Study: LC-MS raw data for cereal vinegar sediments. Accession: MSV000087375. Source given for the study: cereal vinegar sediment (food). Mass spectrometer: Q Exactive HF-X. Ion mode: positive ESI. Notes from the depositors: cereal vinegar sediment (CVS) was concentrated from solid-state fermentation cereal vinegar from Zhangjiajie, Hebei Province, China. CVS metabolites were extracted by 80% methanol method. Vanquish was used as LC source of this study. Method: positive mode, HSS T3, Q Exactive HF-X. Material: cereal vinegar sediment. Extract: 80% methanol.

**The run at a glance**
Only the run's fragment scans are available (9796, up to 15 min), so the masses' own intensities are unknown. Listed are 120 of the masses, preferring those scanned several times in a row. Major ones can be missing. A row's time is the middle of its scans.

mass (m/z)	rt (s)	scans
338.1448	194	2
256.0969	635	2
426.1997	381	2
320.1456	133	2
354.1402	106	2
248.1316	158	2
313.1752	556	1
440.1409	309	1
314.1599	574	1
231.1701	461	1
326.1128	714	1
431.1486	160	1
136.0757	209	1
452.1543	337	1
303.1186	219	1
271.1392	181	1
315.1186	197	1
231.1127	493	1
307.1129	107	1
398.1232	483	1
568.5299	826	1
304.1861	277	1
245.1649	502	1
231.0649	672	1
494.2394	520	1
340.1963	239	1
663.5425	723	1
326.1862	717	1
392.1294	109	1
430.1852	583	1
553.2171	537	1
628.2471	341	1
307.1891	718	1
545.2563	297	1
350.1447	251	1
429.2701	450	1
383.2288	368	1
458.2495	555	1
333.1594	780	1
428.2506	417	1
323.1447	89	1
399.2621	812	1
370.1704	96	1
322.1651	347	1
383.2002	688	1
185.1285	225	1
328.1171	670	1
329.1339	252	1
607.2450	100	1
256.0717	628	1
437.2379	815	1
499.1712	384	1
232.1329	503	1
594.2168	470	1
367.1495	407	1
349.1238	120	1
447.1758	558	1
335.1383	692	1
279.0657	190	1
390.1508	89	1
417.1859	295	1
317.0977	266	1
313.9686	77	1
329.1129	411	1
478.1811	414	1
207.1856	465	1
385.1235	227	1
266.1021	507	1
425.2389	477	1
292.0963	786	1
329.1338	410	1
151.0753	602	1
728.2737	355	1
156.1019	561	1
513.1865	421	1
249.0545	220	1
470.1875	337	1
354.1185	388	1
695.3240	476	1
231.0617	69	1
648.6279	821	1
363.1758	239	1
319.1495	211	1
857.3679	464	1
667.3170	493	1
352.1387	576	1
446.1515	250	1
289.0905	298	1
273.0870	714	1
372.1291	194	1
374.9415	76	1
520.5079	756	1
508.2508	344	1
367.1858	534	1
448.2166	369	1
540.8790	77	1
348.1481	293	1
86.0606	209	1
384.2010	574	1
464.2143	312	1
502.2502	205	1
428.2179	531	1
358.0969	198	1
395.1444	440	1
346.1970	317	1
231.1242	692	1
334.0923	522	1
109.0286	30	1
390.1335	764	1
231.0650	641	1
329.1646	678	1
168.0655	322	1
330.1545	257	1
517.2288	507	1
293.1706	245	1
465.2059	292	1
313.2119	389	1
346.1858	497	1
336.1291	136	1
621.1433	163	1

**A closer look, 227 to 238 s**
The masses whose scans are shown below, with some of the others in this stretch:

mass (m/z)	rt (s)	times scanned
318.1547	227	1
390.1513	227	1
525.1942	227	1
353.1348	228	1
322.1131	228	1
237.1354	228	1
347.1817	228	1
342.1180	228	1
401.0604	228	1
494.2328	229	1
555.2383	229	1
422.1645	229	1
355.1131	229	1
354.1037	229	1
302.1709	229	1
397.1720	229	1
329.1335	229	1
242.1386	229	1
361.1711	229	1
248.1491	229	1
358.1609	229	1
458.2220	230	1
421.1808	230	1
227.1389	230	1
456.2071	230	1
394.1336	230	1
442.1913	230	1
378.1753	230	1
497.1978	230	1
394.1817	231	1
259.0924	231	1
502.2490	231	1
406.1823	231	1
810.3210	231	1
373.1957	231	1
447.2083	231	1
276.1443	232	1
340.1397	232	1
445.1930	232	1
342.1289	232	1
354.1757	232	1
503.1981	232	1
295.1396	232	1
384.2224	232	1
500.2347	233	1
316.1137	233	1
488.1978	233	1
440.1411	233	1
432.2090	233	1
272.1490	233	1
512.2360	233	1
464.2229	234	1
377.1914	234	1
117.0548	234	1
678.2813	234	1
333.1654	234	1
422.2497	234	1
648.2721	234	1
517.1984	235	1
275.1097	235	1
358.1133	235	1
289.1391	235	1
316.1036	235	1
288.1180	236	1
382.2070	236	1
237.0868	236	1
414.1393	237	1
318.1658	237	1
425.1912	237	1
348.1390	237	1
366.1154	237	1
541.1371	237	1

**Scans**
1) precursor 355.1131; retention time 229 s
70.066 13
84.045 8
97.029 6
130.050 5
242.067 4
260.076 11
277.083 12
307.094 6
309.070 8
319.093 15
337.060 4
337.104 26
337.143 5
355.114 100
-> Level 4: C15H18N2O8 | [M+H]+.
Peak formulas, by exact mass: 355.114: C15H19N2O8+ precursor; 337.104: C15H17N2O7+ (loss of H2O); 319.093: C15H15N2O6+ (loss of 2 H2O); 307.094: C14H15N2O6+ (loss of CH4O2); 277.083: C13H13N2O5+ (loss of C2H6O3); 242.067: C10H12NO6+ (loss of C5H7NO2); 130.050: C5H8NO3+; 97.029: C5H5O2+; 84.045: C4H6NO+; 70.066: C4H8N+

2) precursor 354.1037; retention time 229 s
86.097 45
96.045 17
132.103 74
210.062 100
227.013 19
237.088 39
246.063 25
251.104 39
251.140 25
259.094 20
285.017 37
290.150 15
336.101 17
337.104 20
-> Fragments with one fitting formula: 132.103 C6H14NO2+, 96.045 C5H6NO+, 86.097 C5H12N+. No confident formula. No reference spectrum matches.

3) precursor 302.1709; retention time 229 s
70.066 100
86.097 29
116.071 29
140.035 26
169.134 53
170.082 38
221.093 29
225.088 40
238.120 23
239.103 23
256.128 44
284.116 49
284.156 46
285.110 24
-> Fragments with one fitting formula: 169.134 C9H17N2O+, 140.035 C6H6NO3+, 116.071 C5H10NO2+, 86.097 C5H12N+, 70.066 C4H8N+. No confident formula. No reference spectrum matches.

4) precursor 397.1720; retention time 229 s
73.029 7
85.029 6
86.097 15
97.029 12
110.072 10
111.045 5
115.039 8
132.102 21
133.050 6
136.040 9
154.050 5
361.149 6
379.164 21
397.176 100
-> Losses from the precursor: H2O to 379.164. Fragments with one fitting formula: 133.050 C5H9O4+, 132.102 C6H14NO2+, 115.039 C5H7O3+, 111.045 C6H7O2+, 110.072 C5H8N3+, 97.029 C5H5O2+, 86.097 C5H12N+, 85.029 C4H5O2+, 73.029 C3H5O2+. Candidate ion formulas, none certain: C17H25N4O7+ 0.46. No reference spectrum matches.

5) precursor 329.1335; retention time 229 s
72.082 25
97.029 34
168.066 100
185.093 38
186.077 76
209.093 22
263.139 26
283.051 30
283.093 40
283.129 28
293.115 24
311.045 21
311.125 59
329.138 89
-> Best ion formula, uncertain: C14H21N2O7+. (p = 0.52).
Peak formulas, by exact mass: 329.138: C14H21N2O7+ precursor; 311.125: C14H19N2O6+ (loss of H2O); 293.115: C14H17N2O5+ (loss of 2 H2O); 283.093: C12H15N2O6+ (loss of C2H6O); 209.093: C10H13N2O3+ (loss of C4H8O4); 186.077: C8H12NO4+ (loss of C6H9NO3); 185.093: C8H13N2O3+ (loss of C6H8O4); 168.066: C8H10NO3+ (loss of C6H11NO4); 97.029: C5H5O2+; 72.082: C4H10N+

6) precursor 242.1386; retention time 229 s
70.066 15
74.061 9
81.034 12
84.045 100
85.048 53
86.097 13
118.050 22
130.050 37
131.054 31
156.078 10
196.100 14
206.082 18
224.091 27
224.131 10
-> Best ion formula, uncertain: C12H20NO4+. (p = 0.84).
Peak formulas, by exact mass: 130.050: C5H8NO3+ (loss of C7H12O); 118.050: C4H8NO3+ (loss of C8H12O); 86.097: C5H12N+ (loss of C7H8O4); 84.045: C4H6NO+ (loss of C8H14O3); 81.034: C5H5O+ (loss of C7H15NO3); 74.061: C3H8NO+ (loss of C9H12O3); 70.066: C4H8N+ (loss of C8H12O4)

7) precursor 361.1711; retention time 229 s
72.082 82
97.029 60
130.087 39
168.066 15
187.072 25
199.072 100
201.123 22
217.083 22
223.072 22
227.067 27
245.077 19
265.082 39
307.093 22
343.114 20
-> Fragments with one fitting formula: 168.066 C8H10NO3+, 130.087 C6H12NO2+, 97.029 C5H5O2+, 72.082 C4H10N+. No confident formula. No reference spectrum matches.

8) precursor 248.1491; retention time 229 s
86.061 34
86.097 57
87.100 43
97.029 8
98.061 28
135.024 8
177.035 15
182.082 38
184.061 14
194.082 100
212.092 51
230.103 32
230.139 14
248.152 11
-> Best ion formula, uncertain: C11H22NO5+. Much of the strong signal is not assigned to this ion.

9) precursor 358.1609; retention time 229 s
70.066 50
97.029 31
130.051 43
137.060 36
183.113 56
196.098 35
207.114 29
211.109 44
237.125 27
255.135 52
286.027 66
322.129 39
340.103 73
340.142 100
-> Fragments with one fitting formula: 130.051 C5H8NO3+, 97.029 C5H5O2+, 70.066 C4H8N+. No confident formula. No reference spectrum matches.

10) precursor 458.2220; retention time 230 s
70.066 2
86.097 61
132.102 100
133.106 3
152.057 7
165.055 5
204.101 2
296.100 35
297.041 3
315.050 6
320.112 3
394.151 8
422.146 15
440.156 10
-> Fragments with one fitting formula: 132.102 C6H14NO2+, 86.097 C5H12N+. No confident formula. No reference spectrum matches.

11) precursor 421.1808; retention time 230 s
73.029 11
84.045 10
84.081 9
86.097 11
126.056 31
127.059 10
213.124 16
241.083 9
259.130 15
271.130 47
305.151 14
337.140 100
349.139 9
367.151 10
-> Ion C17H29N2O10+, likely [M+H]+ of C17H28N2O10; structure open. (p = 0.82).
Peak formulas, by exact mass: 367.151: C17H23N2O7+ (loss of 3 H2O); 337.140: C16H21N2O6+; 305.151: C16H21N2O4+; 271.130: C12H19N2O5+ (loss of C5H10O5); 259.130: C11H19N2O5+ (loss of C6H10O5); 241.083: C10H13N2O5+ (loss of C7H16O5); 213.124: C10H17N2O3+; 126.056: C6H8NO2+; 86.097: C5H12N+; 84.081: C5H10N+; 84.045: C4H6NO+; 73.029: C3H5O2+

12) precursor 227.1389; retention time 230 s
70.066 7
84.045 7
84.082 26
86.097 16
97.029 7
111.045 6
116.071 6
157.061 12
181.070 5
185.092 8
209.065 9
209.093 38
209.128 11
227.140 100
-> Best ion formula, uncertain: C11H19N2O3+. (p = 0.83).
Peak formulas, by exact mass: 227.140: C11H19N2O3+ precursor; 185.092: C8H13N2O3+ (loss of C3H6); 157.061: C6H9N2O3+ (loss of C5H10); 116.071: C5H10NO2+ (loss of C6H9NO); 111.045: C6H7O2+ (loss of C5H12N2O); 97.029: C5H5O2+ (loss of C6H14N2O); 86.097: C5H12N+ (loss of C6H7NO3); 84.082: C5H10N+ (loss of C6H9NO3); 84.045: C4H6NO+ (loss of C7H13NO2); 70.066: C4H8N+ (loss of C7H11NO3)

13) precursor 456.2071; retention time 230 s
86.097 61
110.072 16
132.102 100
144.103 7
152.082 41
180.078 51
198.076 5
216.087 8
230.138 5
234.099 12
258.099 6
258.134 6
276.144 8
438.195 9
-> Ion C18H34NO12+, likely [M+H]+ of C18H33NO12; structure open. (p = 0.88).
Peak formulas, by exact mass: 258.134: C12H20NO5+ (loss of C6H14O7); 234.099: C9H16NO6+; 216.087: C9H14NO5+; 180.078: C10H12O3+•; 144.103: C7H14NO2+; 132.102: C6H14NO2+; 86.097: C5H12N+

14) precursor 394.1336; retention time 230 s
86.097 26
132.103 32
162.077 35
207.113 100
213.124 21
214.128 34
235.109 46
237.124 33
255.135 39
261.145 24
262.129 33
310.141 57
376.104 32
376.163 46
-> Best ion formula, uncertain: C15H24NO11+. The call may need more than this one scan. Much of the strong signal is not assigned to this ion.

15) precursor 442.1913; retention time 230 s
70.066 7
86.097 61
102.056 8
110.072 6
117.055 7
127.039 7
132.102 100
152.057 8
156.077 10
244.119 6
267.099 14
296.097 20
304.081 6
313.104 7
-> Fragments with one fitting formula: 156.077 C6H10N3O2+, 132.102 C6H14NO2+, 117.055 C5H9O3+, 110.072 C5H8N3+, 102.056 C4H8NO2+, 86.097 C5H12N+, 70.066 C4H8N+. No confident formula. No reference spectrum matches.

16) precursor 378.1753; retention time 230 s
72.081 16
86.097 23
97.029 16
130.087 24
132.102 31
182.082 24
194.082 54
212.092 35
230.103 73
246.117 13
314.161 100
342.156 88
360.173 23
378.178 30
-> Best ion formula, uncertain: C16H28NO9+. (p = 0.72).
Peak formulas, by exact mass: 378.178: C16H28NO9+ precursor; 342.156: C16H24NO7+ (loss of 2 H2O); 314.161: C15H24NO6+ (loss of CH2O2 + H2O); 230.103: C10H16NO5+ (loss of C6H12O4); 212.092: C10H14NO4+ (loss of C6H14O5); 194.082: C10H12NO3+; 182.082: C9H12NO3+ (loss of C7H16O6); 132.102: C6H14NO2+; 130.087: C6H12NO2+; 97.029: C5H5O2+; 86.097: C5H12N+; 72.081: C4H10N+

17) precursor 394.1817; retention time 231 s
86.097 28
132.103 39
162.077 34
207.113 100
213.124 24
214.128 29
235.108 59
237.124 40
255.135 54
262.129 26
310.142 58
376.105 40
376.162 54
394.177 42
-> Fragments with one fitting formula: 162.077 C6H12NO4+, 132.103 C6H14NO2+, 86.097 C5H12N+. Candidate ion formulas, none certain: C15H28N3O9+ 0.21. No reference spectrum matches.

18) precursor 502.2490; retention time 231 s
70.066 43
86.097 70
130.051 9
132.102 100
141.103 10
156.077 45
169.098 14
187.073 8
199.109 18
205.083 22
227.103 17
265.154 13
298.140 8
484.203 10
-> Fragments with one fitting formula: 169.098 C8H13N2O2+, 156.077 C6H10N3O2+, 141.103 C7H13N2O+, 132.102 C6H14NO2+, 130.051 C5H8NO3+, 86.097 C5H12N+, 70.066 C4H8N+. No confident formula. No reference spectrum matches.

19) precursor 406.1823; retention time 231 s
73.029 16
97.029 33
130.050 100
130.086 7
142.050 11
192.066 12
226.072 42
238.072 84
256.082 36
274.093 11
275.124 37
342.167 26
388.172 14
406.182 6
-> Losses from the precursor: CH2O2 + H2O to 342.167. Fragments with one fitting formula: 142.050 C6H8NO3+, 130.086 C6H12NO2+, 130.050 C5H8NO3+, 97.029 C5H5O2+, 73.029 C3H5O2+. No confident formula. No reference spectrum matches.

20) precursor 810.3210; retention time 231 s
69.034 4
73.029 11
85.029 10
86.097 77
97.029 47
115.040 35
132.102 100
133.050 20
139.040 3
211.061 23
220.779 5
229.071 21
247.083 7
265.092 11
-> Fragments with one fitting formula: 133.050 C5H9O4+, 132.102 C6H14NO2+, 115.040 C5H7O3+, 97.029 C5H5O2+, 86.097 C5H12N+, 85.029 C4H5O2+, 73.029 C3H5O2+. No confident formula. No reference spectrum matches.

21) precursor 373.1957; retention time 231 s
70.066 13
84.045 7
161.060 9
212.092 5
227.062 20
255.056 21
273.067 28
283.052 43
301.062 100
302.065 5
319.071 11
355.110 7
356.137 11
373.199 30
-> Fragments with one fitting formula: 84.045 C4H6NO+, 70.066 C4H8N+. No confident formula. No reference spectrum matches.

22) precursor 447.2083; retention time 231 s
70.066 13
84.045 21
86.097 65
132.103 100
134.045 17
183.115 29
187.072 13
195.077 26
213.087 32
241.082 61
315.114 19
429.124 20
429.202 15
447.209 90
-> Fragments with one fitting formula: 132.103 C6H14NO2+, 86.097 C5H12N+, 84.045 C4H6NO+. No confident formula. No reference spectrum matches.

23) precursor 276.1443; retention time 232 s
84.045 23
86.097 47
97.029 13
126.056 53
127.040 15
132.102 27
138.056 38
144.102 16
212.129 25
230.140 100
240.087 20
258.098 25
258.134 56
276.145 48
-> Ion formula C12H22NO6+; adduct and structure open. (p = 1.00). Class: Carboxylic acids and derivatives.
Peak formulas, by exact mass: 276.145: C12H22NO6+ precursor; 258.134: C12H20NO5+ (loss of H2O); 230.140: C11H20NO4+ (loss of CH2O2); 212.129: C11H18NO3+ (loss of CH2O2 + H2O); 144.102: C7H14NO2+ (loss of C5H8O4); 138.056: C7H8NO2+; 132.102: C6H14NO2+ (loss of C6H8O4); 127.040: C6H7O3+ (loss of C6H15NO3); 126.056: C6H8NO2+ (loss of C6H14O4); 97.029: C5H5O2+ (loss of C7H17NO4); 86.097: C5H12N+ (loss of C7H10O6); 84.045: C4H6NO+ (loss of C8H16O5)

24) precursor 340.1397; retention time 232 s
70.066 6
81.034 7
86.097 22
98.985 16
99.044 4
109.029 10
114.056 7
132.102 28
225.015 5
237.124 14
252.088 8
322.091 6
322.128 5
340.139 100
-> Fragments with one fitting formula: 132.102 C6H14NO2+, 114.056 C5H8NO2+, 109.029 C6H5O2+, 99.044 C5H7O2+, 86.097 C5H12N+, 81.034 C5H5O+, 70.066 C4H8N+. No confident formula. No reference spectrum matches.

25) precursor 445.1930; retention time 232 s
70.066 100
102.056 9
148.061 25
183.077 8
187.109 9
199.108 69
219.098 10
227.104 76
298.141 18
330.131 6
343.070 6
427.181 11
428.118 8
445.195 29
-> Ion C18H29N4O9+, likely [M+H]+ of C18H28N4O9; structure open. (p = 0.98). Class: Polypeptides.
Peak formulas, by exact mass: 445.195: C18H29N4O9+ precursor; 330.131: C13H20N3O7+ (loss of C5H9NO2); 298.141: C13H20N3O5+ (loss of C5H9NO4); 227.104: C10H15N2O4+; 219.098: C8H15N2O5+; 199.108: C9H15N2O3+; 187.109: C8H15N2O3+; 183.077: C8H11N2O3+; 148.061: C5H10NO4+; 102.056: C4H8NO2+; 70.066: C4H8N+

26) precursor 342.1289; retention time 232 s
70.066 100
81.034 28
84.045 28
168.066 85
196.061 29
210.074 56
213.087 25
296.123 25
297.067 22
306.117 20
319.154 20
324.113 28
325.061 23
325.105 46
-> Ion C14H20N3O7+, likely [M+H]+ of C14H19N3O7; structure open. (p = 0.73).
Peak formulas, by exact mass: 325.105: C14H17N2O7+ (loss of NH3); 213.087: C9H13N2O4+ (loss of C5H7NO3); 196.061: C9H10NO4+ (loss of C5H10N2O3); 168.066: C8H10NO3+ (loss of C6H10N2O4); 84.045: C4H6NO+; 81.034: C5H5O+; 70.066: C4H8N+

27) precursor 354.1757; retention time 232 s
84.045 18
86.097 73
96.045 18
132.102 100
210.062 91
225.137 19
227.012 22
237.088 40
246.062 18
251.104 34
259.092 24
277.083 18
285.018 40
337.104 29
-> Fragments with one fitting formula: 132.102 C6H14NO2+, 96.045 C5H6NO+, 86.097 C5H12N+, 84.045 C4H6NO+. No confident formula. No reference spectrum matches.

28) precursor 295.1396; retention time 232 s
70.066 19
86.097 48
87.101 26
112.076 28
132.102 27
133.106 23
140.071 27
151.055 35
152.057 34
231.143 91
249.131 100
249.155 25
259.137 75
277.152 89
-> Fragments with one fitting formula: 140.071 C7H10NO2+, 132.102 C6H14NO2+, 112.076 C6H10NO+, 86.097 C5H12N+, 70.066 C4H8N+. No confident formula. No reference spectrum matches.

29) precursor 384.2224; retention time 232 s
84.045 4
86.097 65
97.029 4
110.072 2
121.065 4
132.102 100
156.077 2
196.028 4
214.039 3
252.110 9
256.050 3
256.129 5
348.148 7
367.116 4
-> Fragments with one fitting formula: 132.102 C6H14NO2+, 86.097 C5H12N+. Candidate ion formulas, none certain: C16H34NO9+ 0.53. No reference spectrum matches.

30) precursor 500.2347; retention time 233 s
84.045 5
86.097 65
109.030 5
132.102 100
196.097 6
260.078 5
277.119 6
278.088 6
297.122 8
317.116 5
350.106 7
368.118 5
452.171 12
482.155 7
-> Fragments with one fitting formula: 132.102 C6H14NO2+, 86.097 C5H12N+. No confident formula. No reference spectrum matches.

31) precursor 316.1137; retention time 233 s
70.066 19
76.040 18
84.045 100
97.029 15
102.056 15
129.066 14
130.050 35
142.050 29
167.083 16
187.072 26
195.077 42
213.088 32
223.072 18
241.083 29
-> Ion C12H18N3O7+, likely [M+H]+ of C12H17N3O7; structure open. (p = 0.76).
Peak formulas, by exact mass: 241.083: C10H13N2O5+ (loss of C2H5NO2); 223.072: C10H11N2O4+ (loss of C2H7NO3); 213.088: C9H13N2O4+ (loss of C3H5NO3); 195.077: C9H11N2O3+ (loss of C3H7NO4); 187.072: C7H11N2O4+ (loss of C5H7NO3); 167.083: C8H11N2O2+ (loss of C4H7NO5); 142.050: C6H8NO3+ (loss of C6H10N2O4); 130.050: C5H8NO3+ (loss of C7H10N2O4); 129.066: C5H9N2O2+ (loss of C7H9NO5); 102.056: C4H8NO2+; 97.029: C5H5O2+; 84.045: C4H6NO+; 76.040: C2H6NO2+; 70.066: C4H8N+

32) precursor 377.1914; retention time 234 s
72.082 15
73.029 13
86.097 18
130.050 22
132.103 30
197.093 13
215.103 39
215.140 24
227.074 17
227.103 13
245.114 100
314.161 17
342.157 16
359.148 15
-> Best ion formula, uncertain: C16H29N2O8+. (p = 0.59).
Peak formulas, by exact mass: 342.157: C16H24NO7+ (loss of H2O + NH3); 314.161: C15H24NO6+ (loss of CH5NO2); 245.114: C10H17N2O5+ (loss of C6H12O3); 227.103: C10H15N2O4+ (loss of C6H14O4); 215.140: C10H19N2O3+ (loss of C6H10O5); 215.103: C9H15N2O4+ (loss of C7H14O4); 197.093: C9H13N2O3+ (loss of C7H16O5); 132.103: C6H14NO2+; 130.050: C5H8NO3+; 86.097: C5H12N+; 73.029: C3H5O2+; 72.082: C4H10N+

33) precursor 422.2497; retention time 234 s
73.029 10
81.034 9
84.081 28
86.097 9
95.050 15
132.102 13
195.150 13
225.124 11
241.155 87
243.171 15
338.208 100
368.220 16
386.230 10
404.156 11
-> Ion C18H36N3O8+, likely [M+H]+ of C18H35N3O8; structure open. (p = 0.90). Class: Carboxylic acids and derivatives.
Peak formulas, by exact mass: 386.230: C18H32N3O6+ (loss of 2 H2O); 368.220: C18H30N3O5+ (loss of 3 H2O); 338.208: C17H28N3O4+; 243.171: C12H23N2O3+ (loss of C6H13NO5); 241.155: C12H21N2O3+ (loss of C6H15NO5); 225.124: C11H17N2O3+; 195.150: C11H19N2O+; 132.102: C6H14NO2+; 95.050: C6H7O+; 86.097: C5H12N+; 84.081: C5H10N+; 81.034: C5H5O+; 73.029: C3H5O2+

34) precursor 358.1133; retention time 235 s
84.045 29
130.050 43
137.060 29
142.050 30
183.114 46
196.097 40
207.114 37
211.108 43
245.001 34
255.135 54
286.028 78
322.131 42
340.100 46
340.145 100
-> Best ion formula, uncertain: C15H20NO9+. The call may need more than this one scan.

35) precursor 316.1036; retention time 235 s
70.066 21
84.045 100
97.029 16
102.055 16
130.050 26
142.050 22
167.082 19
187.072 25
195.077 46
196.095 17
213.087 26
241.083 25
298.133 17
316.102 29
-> Best formula C14H13N5O4 as [M+H]+; not identified further.
Peak formulas, by exact mass: 316.102: C14H14N5O4+ precursor; 241.083: C8H11N5O4+•; 195.077: C9H11N2O3+ (loss of C5H3N3O); 167.082: C8H11N2O2+ (loss of C6H3N3O2); 142.050: C6H8NO3+ (loss of C8H6N4O); 130.050: C5H8NO3+ (loss of C9H6N4O); 102.055: C4H8NO2+; 97.029: C5H5O2+; 84.045: C4H6NO+; 70.066: C4H8N+

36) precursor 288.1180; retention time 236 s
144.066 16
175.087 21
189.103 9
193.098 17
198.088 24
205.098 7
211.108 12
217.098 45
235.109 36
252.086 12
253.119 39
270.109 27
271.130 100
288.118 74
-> Losses from the precursor: H2O to 270.109. Fragments with one fitting formula: 144.066 C6H10NO3+. No confident formula. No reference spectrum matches.

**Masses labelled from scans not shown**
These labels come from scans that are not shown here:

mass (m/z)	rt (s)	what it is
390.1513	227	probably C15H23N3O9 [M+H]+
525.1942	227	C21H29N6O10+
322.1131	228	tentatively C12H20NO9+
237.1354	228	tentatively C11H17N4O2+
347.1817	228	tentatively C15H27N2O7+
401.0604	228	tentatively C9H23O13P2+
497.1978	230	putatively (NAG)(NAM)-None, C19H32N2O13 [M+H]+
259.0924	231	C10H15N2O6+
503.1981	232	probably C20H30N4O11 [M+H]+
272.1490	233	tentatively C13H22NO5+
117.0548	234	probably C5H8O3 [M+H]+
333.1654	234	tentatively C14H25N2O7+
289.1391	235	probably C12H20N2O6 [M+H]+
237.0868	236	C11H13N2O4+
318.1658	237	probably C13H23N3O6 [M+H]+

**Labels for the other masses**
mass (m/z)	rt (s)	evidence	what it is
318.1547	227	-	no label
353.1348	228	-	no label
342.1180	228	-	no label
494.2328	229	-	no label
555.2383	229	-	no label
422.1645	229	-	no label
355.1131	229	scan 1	probably C15H18N2O8 [M+H]+
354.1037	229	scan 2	no label
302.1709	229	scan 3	no label
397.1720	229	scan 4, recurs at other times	no label (perhaps background, or a peak's tail)
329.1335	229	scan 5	tentatively C14H21N2O7+
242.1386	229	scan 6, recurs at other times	tentatively C12H20NO4+ (perhaps background, or a peak's tail)
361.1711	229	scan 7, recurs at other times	no label (perhaps background, or a peak's tail)
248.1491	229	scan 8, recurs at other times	tentatively C11H22NO5+ (the spectrum may be mixed) (perhaps background, or a peak's tail)
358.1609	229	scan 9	no label
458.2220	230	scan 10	no label
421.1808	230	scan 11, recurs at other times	probably C17H28N2O10 [M+H]+ (perhaps background, or a peak's tail)
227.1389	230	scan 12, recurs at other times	tentatively C11H19N2O3+ (perhaps background, or a peak's tail)
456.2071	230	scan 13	probably C18H33NO12 [M+H]+
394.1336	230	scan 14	tentatively C15H24NO11+ (the spectrum may be mixed)
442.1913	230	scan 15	no label
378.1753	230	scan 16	tentatively C16H28NO9+
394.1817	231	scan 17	no label
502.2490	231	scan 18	no label
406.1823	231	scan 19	no label
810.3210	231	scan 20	no label
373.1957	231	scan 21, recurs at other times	no label (perhaps background, or a peak's tail)
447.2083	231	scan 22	no label
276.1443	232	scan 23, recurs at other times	C12H22NO6+ (perhaps background, or a peak's tail)
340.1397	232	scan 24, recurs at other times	no label (perhaps background, or a peak's tail)
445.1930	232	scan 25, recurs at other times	probably C18H28N4O9 [M+H]+ (perhaps background, or a peak's tail)
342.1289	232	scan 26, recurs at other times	probably C14H19N3O7 [M+H]+ (perhaps background, or a peak's tail)
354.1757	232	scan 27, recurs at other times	no label (perhaps background, or a peak's tail)
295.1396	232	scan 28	no label
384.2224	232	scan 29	no label
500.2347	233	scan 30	no label
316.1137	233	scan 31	probably C12H17N3O7 [M+H]+
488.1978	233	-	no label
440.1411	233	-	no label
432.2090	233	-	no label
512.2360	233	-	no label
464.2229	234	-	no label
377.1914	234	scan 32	tentatively C16H29N2O8+
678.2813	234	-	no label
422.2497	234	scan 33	probably C18H35N3O8 [M+H]+
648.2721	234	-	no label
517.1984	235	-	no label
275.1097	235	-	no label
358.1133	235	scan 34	tentatively C15H20NO9+
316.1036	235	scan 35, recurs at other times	probably C14H13N5O4 [M+H]+ (perhaps background, or a peak's tail)
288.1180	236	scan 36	no label
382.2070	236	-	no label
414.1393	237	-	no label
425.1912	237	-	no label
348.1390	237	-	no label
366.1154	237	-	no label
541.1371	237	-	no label